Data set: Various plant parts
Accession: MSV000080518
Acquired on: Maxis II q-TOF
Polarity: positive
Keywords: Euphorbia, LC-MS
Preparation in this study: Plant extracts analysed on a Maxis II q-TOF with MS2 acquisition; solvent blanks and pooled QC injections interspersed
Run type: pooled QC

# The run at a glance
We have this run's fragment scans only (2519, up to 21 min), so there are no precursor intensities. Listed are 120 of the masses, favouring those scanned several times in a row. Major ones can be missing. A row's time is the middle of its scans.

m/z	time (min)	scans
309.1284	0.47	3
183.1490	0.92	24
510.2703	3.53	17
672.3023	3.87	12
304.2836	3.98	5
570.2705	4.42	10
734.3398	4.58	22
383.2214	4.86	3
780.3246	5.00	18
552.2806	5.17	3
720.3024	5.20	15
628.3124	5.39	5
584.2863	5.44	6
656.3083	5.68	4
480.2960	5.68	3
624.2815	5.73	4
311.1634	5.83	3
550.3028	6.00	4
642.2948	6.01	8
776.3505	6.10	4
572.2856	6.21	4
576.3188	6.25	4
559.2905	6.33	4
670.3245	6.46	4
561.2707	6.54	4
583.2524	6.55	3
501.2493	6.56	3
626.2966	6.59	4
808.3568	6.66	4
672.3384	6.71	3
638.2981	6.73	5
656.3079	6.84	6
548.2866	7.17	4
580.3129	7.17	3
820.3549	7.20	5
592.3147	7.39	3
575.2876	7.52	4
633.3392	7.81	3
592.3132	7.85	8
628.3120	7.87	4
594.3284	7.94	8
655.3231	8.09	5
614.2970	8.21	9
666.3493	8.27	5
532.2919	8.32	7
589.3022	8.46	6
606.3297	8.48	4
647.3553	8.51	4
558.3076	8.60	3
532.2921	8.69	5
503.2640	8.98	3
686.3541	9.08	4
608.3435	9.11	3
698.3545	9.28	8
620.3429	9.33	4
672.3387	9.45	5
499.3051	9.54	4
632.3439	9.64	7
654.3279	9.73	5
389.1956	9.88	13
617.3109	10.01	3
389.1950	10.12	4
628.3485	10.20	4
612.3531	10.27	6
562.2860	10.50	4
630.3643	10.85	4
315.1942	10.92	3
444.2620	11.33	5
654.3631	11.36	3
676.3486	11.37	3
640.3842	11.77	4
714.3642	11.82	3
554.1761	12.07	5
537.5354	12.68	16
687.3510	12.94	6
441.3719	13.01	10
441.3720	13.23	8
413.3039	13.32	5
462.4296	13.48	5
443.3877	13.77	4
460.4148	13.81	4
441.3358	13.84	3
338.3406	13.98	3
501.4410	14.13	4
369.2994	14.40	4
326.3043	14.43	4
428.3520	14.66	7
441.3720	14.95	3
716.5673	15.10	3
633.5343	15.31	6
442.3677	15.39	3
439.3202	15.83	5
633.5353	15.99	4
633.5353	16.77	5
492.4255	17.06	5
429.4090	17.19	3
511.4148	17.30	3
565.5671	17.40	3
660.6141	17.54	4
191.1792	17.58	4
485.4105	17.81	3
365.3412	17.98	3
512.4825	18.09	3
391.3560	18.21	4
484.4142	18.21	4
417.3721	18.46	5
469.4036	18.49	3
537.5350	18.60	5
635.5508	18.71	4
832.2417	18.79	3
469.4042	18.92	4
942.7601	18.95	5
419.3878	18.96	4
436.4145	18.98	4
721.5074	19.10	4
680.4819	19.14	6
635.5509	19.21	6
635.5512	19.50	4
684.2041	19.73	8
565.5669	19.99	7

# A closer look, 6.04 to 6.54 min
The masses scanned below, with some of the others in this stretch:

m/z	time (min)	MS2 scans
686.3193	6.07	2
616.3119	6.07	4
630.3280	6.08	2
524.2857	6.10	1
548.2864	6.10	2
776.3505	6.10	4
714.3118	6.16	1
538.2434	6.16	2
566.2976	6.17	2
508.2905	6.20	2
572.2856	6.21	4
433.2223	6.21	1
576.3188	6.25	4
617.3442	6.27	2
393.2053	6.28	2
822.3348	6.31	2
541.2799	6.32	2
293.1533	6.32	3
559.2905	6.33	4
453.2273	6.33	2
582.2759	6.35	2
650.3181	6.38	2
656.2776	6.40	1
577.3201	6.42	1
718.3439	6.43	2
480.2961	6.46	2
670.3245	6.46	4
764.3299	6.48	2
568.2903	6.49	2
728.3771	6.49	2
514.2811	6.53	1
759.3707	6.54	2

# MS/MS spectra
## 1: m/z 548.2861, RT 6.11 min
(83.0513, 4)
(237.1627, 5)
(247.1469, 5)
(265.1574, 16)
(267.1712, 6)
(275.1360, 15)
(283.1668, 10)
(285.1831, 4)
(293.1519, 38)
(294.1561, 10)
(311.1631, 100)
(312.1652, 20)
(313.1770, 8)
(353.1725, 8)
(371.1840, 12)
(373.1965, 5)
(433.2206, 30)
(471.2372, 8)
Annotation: Ion C29H42NO9+, likely [M+NH4]+ of C29H38O9; structure open. A better scan would help confirm this. Confidence 0.89.
Candidates for C29H38O9 [M+NH4]+, with the chance of each: CC=C(C)C(=O)OC1C(OC(C)=O)C(C)=CC23OC2(CC(C)C3=O)C(=O)C(C)C(OC(C)=O)C2C1C2(C)C (22%); none of these (78%)
Peak formulas, by exact mass: 237.1627 = C18H21+; 247.1469 = C19H19+; 265.1574 = C19H21O+; 267.1712 = C19H23O+; 283.1668 = C19H23O2+; 285.1831 = C19H25O2+; 293.1519 = C20H21O2+; 311.1631 = C20H23O3+; 313.1770 = C20H25O3+; 353.1725 = C22H25O4+; 371.1840 = C22H27O5+; 373.1965 = C22H29O5+; 433.2206 = C24H33O7+; 471.2372 = C27H35O7+ loss of C2H7NO2

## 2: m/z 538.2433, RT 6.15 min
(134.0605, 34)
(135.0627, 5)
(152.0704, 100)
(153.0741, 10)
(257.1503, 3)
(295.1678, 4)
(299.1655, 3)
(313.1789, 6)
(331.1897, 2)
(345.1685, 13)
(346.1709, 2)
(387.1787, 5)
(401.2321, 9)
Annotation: Ion C30H36NO8+, likely [M+H]+ of C30H35NO8; structure open. Confidence 0.77.
Candidates for C30H35NO8 [M+H]+, with the chance of each: CNc1ccccc1C(=O)OC1C(C)C2(O)C(C=C(C=O)CC3(O)C(=O)C(C)=CC32)C2C(C)(C)C12OC(C)=O (in silico) (5%); CNc1ccccc1C(=O)OC1C(C)C2(O)C3C=C(C)C(=O)C3CC(CC=O)=CC2C2C(C)(C)C12OC(=O)O (5%); none of these (90%)
Peak formulas, by exact mass: 134.0605 = C8H8NO+; 152.0704 = C8H10NO2+; 313.1789 = C20H25O3+; 345.1685 = C20H25O5+; 387.1787 = C22H27O6+; 401.2321 = C24H33O5+

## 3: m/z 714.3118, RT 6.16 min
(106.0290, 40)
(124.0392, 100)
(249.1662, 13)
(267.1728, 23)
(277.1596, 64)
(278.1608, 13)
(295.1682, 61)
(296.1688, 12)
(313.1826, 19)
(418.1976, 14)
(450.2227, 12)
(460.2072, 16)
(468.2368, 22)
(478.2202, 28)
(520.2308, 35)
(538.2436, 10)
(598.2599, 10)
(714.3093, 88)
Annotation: Tentative formulas, best first: C37H48NO13+ 0.14.

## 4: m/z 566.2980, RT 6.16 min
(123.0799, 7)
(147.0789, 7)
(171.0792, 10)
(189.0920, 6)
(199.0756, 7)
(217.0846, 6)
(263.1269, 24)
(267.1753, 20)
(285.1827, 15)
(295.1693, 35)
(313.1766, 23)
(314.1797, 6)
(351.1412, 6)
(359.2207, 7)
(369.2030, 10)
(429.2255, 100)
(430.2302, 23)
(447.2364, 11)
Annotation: Ion C29H44NO10+, likely [M+NH4]+ of C29H40O10; structure open. Confidence 0.99. Likely class: Prenol lipids.
Peak formulas, by exact mass: 123.0799 = C8H11O+; 147.0789 = C10H11O+; 171.0792 = C12H11O+; 189.0920 = C12H13O2+; 199.0756 = C13H11O2+; 217.0846 = C13H13O3+; 263.1269 = C15H19O4+; 267.1753 = C19H23O+; 285.1827 = C19H25O2+; 295.1693 = C20H23O2+; 313.1766 = C20H25O3+; 351.1412 = C18H23O7+; 359.2207 = C22H31O4+; 369.2030 = C23H29O4+; 429.2255 = C25H33O6+; 447.2364 = C25H35O7+

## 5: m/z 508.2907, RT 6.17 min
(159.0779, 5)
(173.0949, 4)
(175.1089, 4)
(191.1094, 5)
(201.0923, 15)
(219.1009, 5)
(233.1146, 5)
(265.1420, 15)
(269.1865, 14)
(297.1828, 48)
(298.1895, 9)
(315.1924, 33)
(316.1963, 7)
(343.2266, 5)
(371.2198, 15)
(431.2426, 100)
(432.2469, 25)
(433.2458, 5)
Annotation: Ion C27H42NO8+, likely [M+NH4]+ of C27H38O8; structure open. Confidence 0.98.
Peak formulas, by exact mass: 173.0949 = C12H13O+; 201.0923 = C13H13O2+; 219.1009 = C13H15O3+; 233.1146 = C14H17O3+; 265.1420 = C15H21O4+; 269.1865 = C19H25O+; 297.1828 = C20H25O2+; 315.1924 = C20H27O3+; 343.2266 = C22H31O3+; 371.2198 = C23H31O4+; 431.2426 = C25H35O6+ loss of C2H7NO2

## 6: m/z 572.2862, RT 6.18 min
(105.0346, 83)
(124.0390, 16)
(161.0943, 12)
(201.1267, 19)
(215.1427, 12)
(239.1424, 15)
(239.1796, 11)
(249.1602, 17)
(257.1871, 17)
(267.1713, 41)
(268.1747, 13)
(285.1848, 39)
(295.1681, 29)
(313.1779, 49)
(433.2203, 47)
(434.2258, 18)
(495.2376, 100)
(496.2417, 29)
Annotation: Ion C31H42NO9+, likely [M+NH4]+ of C31H38O9; structure open. Confidence 0.97.
Peak formulas, by exact mass: 105.0346 = C7H5O+; 161.0943 = C11H13O+; 201.1267 = C14H17O+; 215.1427 = C15H19O+; 239.1424 = C17H19O+; 239.1796 = C18H23+; 257.1871 = C18H25O+; 267.1713 = C19H23O+; 285.1848 = C19H25O2+; 295.1681 = C20H23O2+; 313.1779 = C20H25O3+; 433.2203 = C24H33O7+; 495.2376 = C29H35O7+ loss of C2H7NO2

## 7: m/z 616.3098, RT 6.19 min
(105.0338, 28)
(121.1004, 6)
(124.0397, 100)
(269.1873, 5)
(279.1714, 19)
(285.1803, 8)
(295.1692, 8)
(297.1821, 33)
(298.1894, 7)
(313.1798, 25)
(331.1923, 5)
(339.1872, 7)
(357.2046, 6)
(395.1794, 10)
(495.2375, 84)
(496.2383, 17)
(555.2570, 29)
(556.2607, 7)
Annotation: Composition C33H46NO10+; not identified further. A better scan would help confirm this. Confidence 0.96.
Peak formulas, by exact mass: 105.0338 = C7H5O+; 121.1004 = C9H13+; 269.1873 = C19H25O+; 279.1714 = C20H23O+; 295.1692 = C20H23O2+; 297.1821 = C20H25O2+; 313.1798 = C20H25O3+; 357.2046 = C22H29O4+; 495.2375 = C29H35O7+; 555.2570 = C31H39O9+ loss of C2H7NO

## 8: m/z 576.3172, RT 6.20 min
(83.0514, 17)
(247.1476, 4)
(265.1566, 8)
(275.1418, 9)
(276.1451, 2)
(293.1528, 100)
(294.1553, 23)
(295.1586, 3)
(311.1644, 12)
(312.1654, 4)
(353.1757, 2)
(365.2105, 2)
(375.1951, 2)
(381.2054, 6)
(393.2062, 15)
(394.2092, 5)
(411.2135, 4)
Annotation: [M+NH4]+ of C31H42O9; a weak lead is CC=C(C)C(=O)OCC1(C)C2C3C=C(COC(C)=O)CC4(O)C(=O)C(C)=CC4C3(O)C(C)CC21OC(=O)C(C)C or something close to it. Confidence 0.51. Likely class: Prenol lipids.
Candidates for C31H42O9 [M+NH4]+, with the chance of each: CC=C(C)C(=O)OCC1(C)C2C3C=C(COC(C)=O)CC4(O)C(=O)C(C)=CC4C3(O)C(C)CC21OC(=O)C(C)C (18%); CC=C(C)C(=O)OC12CC(C)C3(O)C(C=C(COC(C)=O)CC4(O)C(=O)C(C)=CC43)C1C2(C)COC(=O)C(C)C (11%); none of these (71%)
Peak formulas, by exact mass: 247.1476 = C19H19+; 265.1566 = C19H21O+; 275.1418 = C20H19O+; 293.1528 = C20H21O2+; 311.1644 = C20H23O3+; 381.2054 = C24H29O4+

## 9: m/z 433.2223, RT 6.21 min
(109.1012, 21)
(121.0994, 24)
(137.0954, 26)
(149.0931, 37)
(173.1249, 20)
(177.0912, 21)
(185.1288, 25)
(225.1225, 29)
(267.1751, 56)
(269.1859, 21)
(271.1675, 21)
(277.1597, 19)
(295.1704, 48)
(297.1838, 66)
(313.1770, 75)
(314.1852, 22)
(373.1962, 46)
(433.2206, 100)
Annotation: Ion formula probably C24H33O7+. Confidence 0.80.
Peak formulas, by exact mass: 109.1012 = C8H13+; 121.0994 = C9H13+; 137.0954 = C9H13O+; 177.0912 = C11H13O2+; 267.1751 = C19H23O+; 271.1675 = C18H23O2+; 295.1704 = C20H23O2+; 297.1838 = C20H25O2+; 313.1770 = C20H25O3+; 373.1962 = C22H29O5+ loss of C2H4O2; 433.2206 = precursor

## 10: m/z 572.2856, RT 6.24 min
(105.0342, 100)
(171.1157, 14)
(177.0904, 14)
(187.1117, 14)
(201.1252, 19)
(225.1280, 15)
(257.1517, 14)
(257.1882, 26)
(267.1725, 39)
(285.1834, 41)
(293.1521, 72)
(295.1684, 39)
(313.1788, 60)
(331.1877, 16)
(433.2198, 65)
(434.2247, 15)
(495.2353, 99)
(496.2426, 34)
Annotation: Ion C31H42NO9+, likely [M+NH4]+ of C31H38O9; structure open. Confidence 0.99.
Peak formulas, by exact mass: 105.0342 = C7H5O+; 171.1157 = C13H15+; 177.0904 = C11H13O2+; 187.1117 = C13H15O+; 201.1252 = C14H17O+; 225.1280 = C16H17O+; 257.1517 = C17H21O2+; 257.1882 = C18H25O+; 267.1725 = C19H23O+; 285.1834 = C19H25O2+; 293.1521 = C20H21O2+; 295.1684 = C20H23O2+; 313.1788 = C20H25O3+; 331.1877 = C20H27O4+; 433.2198 = C24H33O7+; 495.2353 = C29H35O7+ loss of C2H7NO2

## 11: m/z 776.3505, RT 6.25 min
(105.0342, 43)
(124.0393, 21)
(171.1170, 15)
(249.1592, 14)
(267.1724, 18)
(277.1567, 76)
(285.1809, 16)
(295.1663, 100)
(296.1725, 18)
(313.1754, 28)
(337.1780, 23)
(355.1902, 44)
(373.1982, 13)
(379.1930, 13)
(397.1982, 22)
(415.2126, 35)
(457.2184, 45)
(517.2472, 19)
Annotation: Composition C39H54NO15+; not identified further. Confidence 0.99.
Peak formulas, by exact mass: 105.0342 = C7H5O+; 171.1170 = C13H15+; 267.1724 = C19H23O+; 277.1567 = C20H21O+; 285.1809 = C19H25O2+; 295.1663 = C20H23O2+; 337.1780 = C22H25O3+; 355.1902 = C22H27O4+; 457.2184 = C26H33O7+

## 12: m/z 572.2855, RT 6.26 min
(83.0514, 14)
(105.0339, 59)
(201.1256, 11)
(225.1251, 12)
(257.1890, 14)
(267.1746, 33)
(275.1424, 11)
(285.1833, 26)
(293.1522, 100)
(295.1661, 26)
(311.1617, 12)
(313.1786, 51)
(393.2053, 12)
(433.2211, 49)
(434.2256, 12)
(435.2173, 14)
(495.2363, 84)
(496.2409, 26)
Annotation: Ion C31H42NO9+, likely [M+NH4]+ of C31H38O9; structure open. Confidence 0.99.
Peak formulas, by exact mass: 105.0339 = C7H5O+; 201.1256 = C14H17O+; 225.1251 = C16H17O+; 257.1890 = C18H25O+; 267.1746 = C19H23O+; 275.1424 = C20H19O+; 285.1833 = C19H25O2+; 293.1522 = C20H21O2+; 295.1661 = C20H23O2+; 311.1617 = C20H23O3+; 313.1786 = C20H25O3+; 393.2053 = C25H29O4+; 433.2211 = C24H33O7+; 435.2173 = C27H31O5+; 495.2363 = C29H35O7+ loss of C2H7NO2

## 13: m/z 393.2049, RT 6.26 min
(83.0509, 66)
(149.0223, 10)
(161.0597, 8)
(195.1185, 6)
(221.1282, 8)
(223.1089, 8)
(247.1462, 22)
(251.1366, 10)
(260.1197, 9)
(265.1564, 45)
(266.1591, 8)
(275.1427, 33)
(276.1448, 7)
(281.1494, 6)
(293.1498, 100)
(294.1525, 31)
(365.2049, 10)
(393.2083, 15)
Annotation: Neutral losses: C6H10O4 to 247.1462. Low-mass fragments fit 83.0509 C5H7O+. Tentative formulas, best first: C17H33N2O6S+ 0.35.

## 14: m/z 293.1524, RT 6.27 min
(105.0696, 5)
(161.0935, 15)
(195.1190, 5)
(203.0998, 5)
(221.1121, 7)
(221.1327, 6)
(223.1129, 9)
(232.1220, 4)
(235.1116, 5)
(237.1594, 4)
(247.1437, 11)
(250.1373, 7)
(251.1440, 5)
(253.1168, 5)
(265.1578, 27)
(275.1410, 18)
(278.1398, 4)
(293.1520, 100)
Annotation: Ion formula probably C20H21O2+. A better scan would help confirm this. Confidence 0.73.
Peak formulas, by exact mass: 105.0696 = C8H9+; 221.1327 = C17H17+ loss of C3H4O2; 223.1129 = C16H15O+ loss of C4H6O; 235.1116 = C17H15O+ loss of C3H6O; 251.1440 = C18H19O+ loss of C2H2O; 265.1578 = C19H21O+ loss of CO; 275.1410 = C20H19O+ loss of H2O; 293.1520 = precursor

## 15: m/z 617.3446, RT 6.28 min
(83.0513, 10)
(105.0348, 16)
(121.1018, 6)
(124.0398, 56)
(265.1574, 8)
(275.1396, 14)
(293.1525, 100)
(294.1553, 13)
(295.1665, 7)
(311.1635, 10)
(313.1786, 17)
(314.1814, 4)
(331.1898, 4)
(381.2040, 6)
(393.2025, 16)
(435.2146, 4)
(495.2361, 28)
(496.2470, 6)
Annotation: Composition C33H49N2O9+; not identified further. This ion alone may not settle the call. Confidence 0.91.
Peak formulas, by exact mass: 105.0348 = C7H5O+; 121.1018 = C9H13+; 124.0398 = C6H6NO2+; 265.1574 = C19H21O+; 293.1525 = C20H21O2+; 311.1635 = C20H23O3+; 331.1898 = C20H27O4+; 495.2361 = C24H35N2O9+

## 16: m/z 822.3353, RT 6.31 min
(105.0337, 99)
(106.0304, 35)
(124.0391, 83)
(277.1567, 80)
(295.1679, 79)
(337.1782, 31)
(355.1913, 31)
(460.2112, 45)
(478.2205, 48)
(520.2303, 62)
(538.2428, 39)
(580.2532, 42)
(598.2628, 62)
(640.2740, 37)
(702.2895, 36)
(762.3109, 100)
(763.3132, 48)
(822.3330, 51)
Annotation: Ion C43H52NO15+, likely [M+H]+ of C43H51NO15; structure open. Confidence 0.99.
Peak formulas, by exact mass: 105.0337 = C7H5O+; 106.0304 = C6H4NO+; 124.0391 = C6H6NO2+; 277.1567 = C20H21O+; 295.1679 = C20H23O2+; 337.1782 = C22H25O3+; 460.2112 = C28H30NO5+; 478.2205 = C28H32NO6+; 520.2303 = C30H34NO7+; 702.2895 = C39H44NO11+; 762.3109 = C41H48NO13+ loss of C2H4O2; 822.3330 = precursor

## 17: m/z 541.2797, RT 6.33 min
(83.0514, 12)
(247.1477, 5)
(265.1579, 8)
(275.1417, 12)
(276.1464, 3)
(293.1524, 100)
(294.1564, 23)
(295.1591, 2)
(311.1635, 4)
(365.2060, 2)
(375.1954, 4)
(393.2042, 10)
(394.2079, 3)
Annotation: Ion formula probably C31H41O8+. Confidence 0.70.
Candidates, with the chance of each: CC=C(C)C(=O)OCC1(C)C2C3C=C(COC(C)=O)CC4(O)C(=O)C(C)=CC4C3(O)C(C)CC21OC(=O)C(C)C as [M+H-H2O]+ (9%); CC=C(C)C(=O)OC12CC(C)C3(O)C(C=C(COC(C)=O)CC4(O)C(=O)C(C)=CC43)C1C2(C)COC(=O)C(C)C as [M+H-H2O]+ (6%); CC=C(C)C(=O)OCC1(C)C2C3C=C(COC(C)=O)C=C4C(=O)C(C)=CC4C3(O)C(C)CC21OC(=O)C(C)C as [M+H]+ (in silico) (4%); none of these (81%)
Peak formulas, by exact mass: 247.1477 = C19H19+; 265.1579 = C19H21O+; 275.1417 = C20H19O+; 293.1524 = C20H21O2+; 375.1954 = C25H27O3+; 393.2042 = C25H29O4+

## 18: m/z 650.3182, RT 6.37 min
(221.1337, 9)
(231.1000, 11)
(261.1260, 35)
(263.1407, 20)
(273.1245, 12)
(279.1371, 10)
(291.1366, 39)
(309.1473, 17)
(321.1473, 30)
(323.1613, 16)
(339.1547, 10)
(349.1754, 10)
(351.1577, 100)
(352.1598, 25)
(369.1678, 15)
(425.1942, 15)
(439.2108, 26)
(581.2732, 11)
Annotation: Ion C33H48NO12+, likely [M+NH4]+ of C33H44O12; structure open. Confidence 0.99.
Peak formulas, by exact mass: 221.1337 = C17H17+; 231.1000 = C14H15O3+; 261.1260 = C19H17O+; 263.1407 = C19H19O+; 273.1245 = C20H17O+; 279.1371 = C19H19O2+; 291.1366 = C20H19O2+; 309.1473 = C20H21O3+; 321.1473 = C21H21O3+; 323.1613 = C21H23O3+; 339.1547 = C21H23O4+; 349.1754 = C23H25O3+; 351.1577 = C22H23O4+; 369.1678 = C22H25O5+; 425.1942 = C25H29O6+; 439.2108 = C26H31O6+

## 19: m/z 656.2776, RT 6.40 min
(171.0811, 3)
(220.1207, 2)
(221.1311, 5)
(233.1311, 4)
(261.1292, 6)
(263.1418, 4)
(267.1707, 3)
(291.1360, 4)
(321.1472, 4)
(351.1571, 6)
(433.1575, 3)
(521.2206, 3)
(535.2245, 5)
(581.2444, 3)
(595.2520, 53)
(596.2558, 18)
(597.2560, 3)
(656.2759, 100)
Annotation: Ion formula probably C33H44NaO12+. What was isolated is the M+1 isotope of that ion. Confidence 0.56.

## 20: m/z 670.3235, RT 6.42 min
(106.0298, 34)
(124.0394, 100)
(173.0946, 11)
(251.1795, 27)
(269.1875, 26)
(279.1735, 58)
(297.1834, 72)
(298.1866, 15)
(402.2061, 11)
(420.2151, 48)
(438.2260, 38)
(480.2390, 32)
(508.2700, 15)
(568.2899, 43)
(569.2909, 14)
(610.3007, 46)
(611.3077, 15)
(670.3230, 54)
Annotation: [M+H]+ of C36H47NO11; a weak lead is C=C1CC(OC(C)=O)C(OC(=O)c2cccnc2)C(C)(C)C=CC(C)C(=O)C2(OC(C)=O)CC(C)C(OC(=O)C(C)C)C2C1OC(C)=O or something close to it. Confidence 0.51.
Candidates for C36H47NO11 [M+H]+, with the chance of each: C=C1CC(OC(C)=O)C(OC(=O)c2cccnc2)C(C)(C)C=CC(C)C(=O)C2(OC(C)=O)CC(C)C(OC(=O)C(C)C)C2C1OC(C)=O (24%); Esulatin M, (rel)-, C=C1C(OC(=O)C(C)C)CC(OC(=O)c2cccnc2)C(C)(C)C=CC(C)C(=O)C2(OC(C)=O)CC(C)C(OC(C)=O)C2C1OC(C)=O (9%); none of these (67%)
Peak formulas, by exact mass: 106.0298 = C6H4NO+; 124.0394 = C6H6NO2+; 173.0946 = C12H13O+; 251.1795 = C19H23+; 269.1875 = C19H25O+; 279.1735 = C20H23O+; 297.1834 = C20H25O2+; 402.2061 = C26H28NO3+; 420.2151 = C26H30NO4+; 438.2260 = C26H32NO5+; 508.2700 = C30H38NO6+; 568.2899 = C32H42NO8+; 610.3007 = C34H44NO9+ loss of C2H4O2; 670.3230 = precursor

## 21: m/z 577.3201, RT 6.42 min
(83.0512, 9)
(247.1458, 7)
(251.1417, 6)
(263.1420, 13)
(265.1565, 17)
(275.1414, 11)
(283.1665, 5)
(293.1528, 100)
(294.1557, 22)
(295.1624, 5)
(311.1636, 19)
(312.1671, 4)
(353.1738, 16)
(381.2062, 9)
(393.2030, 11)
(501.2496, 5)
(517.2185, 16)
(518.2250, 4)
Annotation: Ion formula probably C31H46NO9+. What was isolated is the M+1 isotope of that ion. Confidence 0.57.

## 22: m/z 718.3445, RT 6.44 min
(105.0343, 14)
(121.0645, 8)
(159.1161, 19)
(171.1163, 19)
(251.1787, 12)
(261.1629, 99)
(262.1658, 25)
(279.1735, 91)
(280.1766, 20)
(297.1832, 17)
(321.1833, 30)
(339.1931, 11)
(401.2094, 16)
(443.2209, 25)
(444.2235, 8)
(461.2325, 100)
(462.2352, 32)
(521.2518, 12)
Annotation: Ion C37H52NO13+, likely [M+NH4]+ of C37H48O13; structure open. Confidence 0.97. Likely class: Prenol lipids.
Peak formulas, by exact mass: 105.0343 = C7H5O+; 121.0645 = C8H9O+; 159.1161 = C12H15+; 171.1163 = C13H15+; 251.1787 = C19H23+; 261.1629 = C20H21+; 279.1735 = C20H23O+; 297.1832 = C20H25O2+; 321.1833 = C22H25O2+; 339.1931 = C22H27O3+; 401.2094 = C27H29O3+; 521.2518 = C31H37O7+

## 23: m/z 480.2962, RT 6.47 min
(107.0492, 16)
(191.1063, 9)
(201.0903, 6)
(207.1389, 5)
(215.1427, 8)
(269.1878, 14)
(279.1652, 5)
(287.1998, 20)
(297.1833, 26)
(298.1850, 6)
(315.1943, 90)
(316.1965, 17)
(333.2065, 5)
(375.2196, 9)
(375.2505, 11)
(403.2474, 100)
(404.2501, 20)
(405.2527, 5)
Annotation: Ion C26H42NO7+, likely [M+NH4]+ of C26H38O7; structure open. Confidence 0.99.
Peak formulas, by exact mass: 107.0492 = C7H7O+; 191.1063 = C12H15O2+; 201.0903 = C13H13O2+; 207.1389 = C13H19O2+; 215.1427 = C15H19O+; 269.1878 = C19H25O+; 287.1998 = C19H27O2+; 315.1943 = C20H27O3+; 333.2065 = C20H29O4+; 375.2505 = C23H35O4+; 403.2474 = C24H35O5+ loss of C2H7NO2

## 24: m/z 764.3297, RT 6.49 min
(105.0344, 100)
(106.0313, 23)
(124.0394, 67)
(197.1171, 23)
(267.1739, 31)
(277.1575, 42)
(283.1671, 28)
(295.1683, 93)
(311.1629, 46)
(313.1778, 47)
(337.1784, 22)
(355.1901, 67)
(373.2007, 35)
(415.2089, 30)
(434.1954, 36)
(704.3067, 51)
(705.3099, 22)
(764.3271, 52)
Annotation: Ion formula probably C41H50NO13+. Confidence 0.75.
Peak formulas, by exact mass: 105.0344 = C7H5O+; 124.0394 = C6H6NO2+; 197.1171 = C11H17O3+; 267.1739 = C19H23O+; 277.1575 = C20H21O+; 283.1671 = C19H23O2+; 295.1683 = C20H23O2+; 311.1629 = C20H23O3+; 313.1778 = C20H25O3+; 337.1784 = C22H25O3+; 355.1901 = C22H27O4+; 373.2007 = C22H29O5+; 434.1954 = C26H28NO5+; 704.3067 = C39H46NO11+ loss of C2H4O2; 764.3271 = precursor

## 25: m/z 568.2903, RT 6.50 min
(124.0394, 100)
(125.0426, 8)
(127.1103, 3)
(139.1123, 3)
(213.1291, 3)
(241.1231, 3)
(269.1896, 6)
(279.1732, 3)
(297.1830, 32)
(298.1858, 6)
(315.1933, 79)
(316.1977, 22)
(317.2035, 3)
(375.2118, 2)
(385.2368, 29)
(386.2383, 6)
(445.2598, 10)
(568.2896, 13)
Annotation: Ion C32H42NO8+, likely [M+H]+ of C32H41NO8; structure open. Confidence 0.75.
Candidates for C32H41NO8 [M+H]+, with the chance of each: CC(=O)OC1(C)C(OC(=O)C(C)C)C(OC(=O)c2cccnc2)C2(C)C(C)=CCCC2C1(C)CCC1=CC(=O)OC1 (in silico) (10%); CCCC(=O)OC1C(C)CC2(OC(C)=O)C(=O)C(C)=CC3C(CCC4(CO4)C(OC(=O)c4cccnc4)C12)C3(C)C (in silico) (5%); none of these (85%)
Peak formulas, by exact mass: 124.0394 = C6H6NO2+; 269.1896 = C19H25O+; 297.1830 = C20H25O2+; 315.1933 = C20H27O3+; 385.2368 = C24H33O4+; 445.2598 = C26H37O6+; 568.2896 = precursor

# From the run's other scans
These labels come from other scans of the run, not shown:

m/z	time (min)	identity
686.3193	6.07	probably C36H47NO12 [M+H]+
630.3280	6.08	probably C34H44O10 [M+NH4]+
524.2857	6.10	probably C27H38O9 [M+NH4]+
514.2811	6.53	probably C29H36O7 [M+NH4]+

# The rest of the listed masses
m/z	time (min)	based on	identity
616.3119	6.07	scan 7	probably C33H46NO10+
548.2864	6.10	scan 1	probably C29H38O9 [M+NH4]+
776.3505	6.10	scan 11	C39H54NO15+
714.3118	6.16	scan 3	no label
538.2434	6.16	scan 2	probably C30H35NO8 [M+H]+
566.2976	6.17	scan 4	probably C29H40O10 [M+NH4]+
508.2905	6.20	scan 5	probably C27H38O8 [M+NH4]+
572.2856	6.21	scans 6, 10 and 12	probably C31H38O9 [M+NH4]+
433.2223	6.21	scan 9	tentatively C24H33O7+
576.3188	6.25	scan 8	tentatively CC=C(C)C(=O)OCC1(C)C2C3C=C(COC(C)=O)CC4(O)C(=O)C(C)=CC4C3(O)C(C)CC21OC(=O)C(C)C or an isomer, C31H42O9 [M+NH4]+
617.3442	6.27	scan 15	probably C33H49N2O9+
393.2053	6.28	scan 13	no label
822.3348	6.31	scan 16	probably C43H51NO15 [M+H]+
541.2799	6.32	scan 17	tentatively C31H41O8+
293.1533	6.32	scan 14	tentatively C20H21O2+
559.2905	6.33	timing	probably [M+H]+ of the molecule that gives 576.3188 (C31H42O9)
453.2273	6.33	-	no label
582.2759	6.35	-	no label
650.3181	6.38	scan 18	probably C33H44O12 [M+NH4]+
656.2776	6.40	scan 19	perhaps an isotope peak of C33H44NaO12+
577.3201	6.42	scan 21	perhaps an isotope peak of C31H46NO9+
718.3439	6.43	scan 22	probably C37H48O13 [M+NH4]+
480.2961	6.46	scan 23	probably C26H38O7 [M+NH4]+
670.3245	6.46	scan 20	tentatively C=C1CC(OC(C)=O)C(OC(=O)c2cccnc2)C(C)(C)C=CC(C)C(=O)C2(OC(C)=O)CC(C)C(OC(=O)C(C)C)C2C1OC(C)=O or an isomer, C36H47NO11 [M+H]+
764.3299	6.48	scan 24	tentatively C41H50NO13+
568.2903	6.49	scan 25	probably C32H41NO8 [M+H]+
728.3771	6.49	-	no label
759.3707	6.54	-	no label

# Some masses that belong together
- At 6.25 min, 2 masses probably come from one molecule, tentatively CC=C(C)C(=O)OCC1(C)C2C3C=C(COC(C)=O)CC4(O)C(=O)C(C)=CC4C3(O)C(C)CC21OC(=O)C(C)C or an isomer (C31H42O9): 576.3188 [M+NH4]+ and 559.2905 [M+H]+.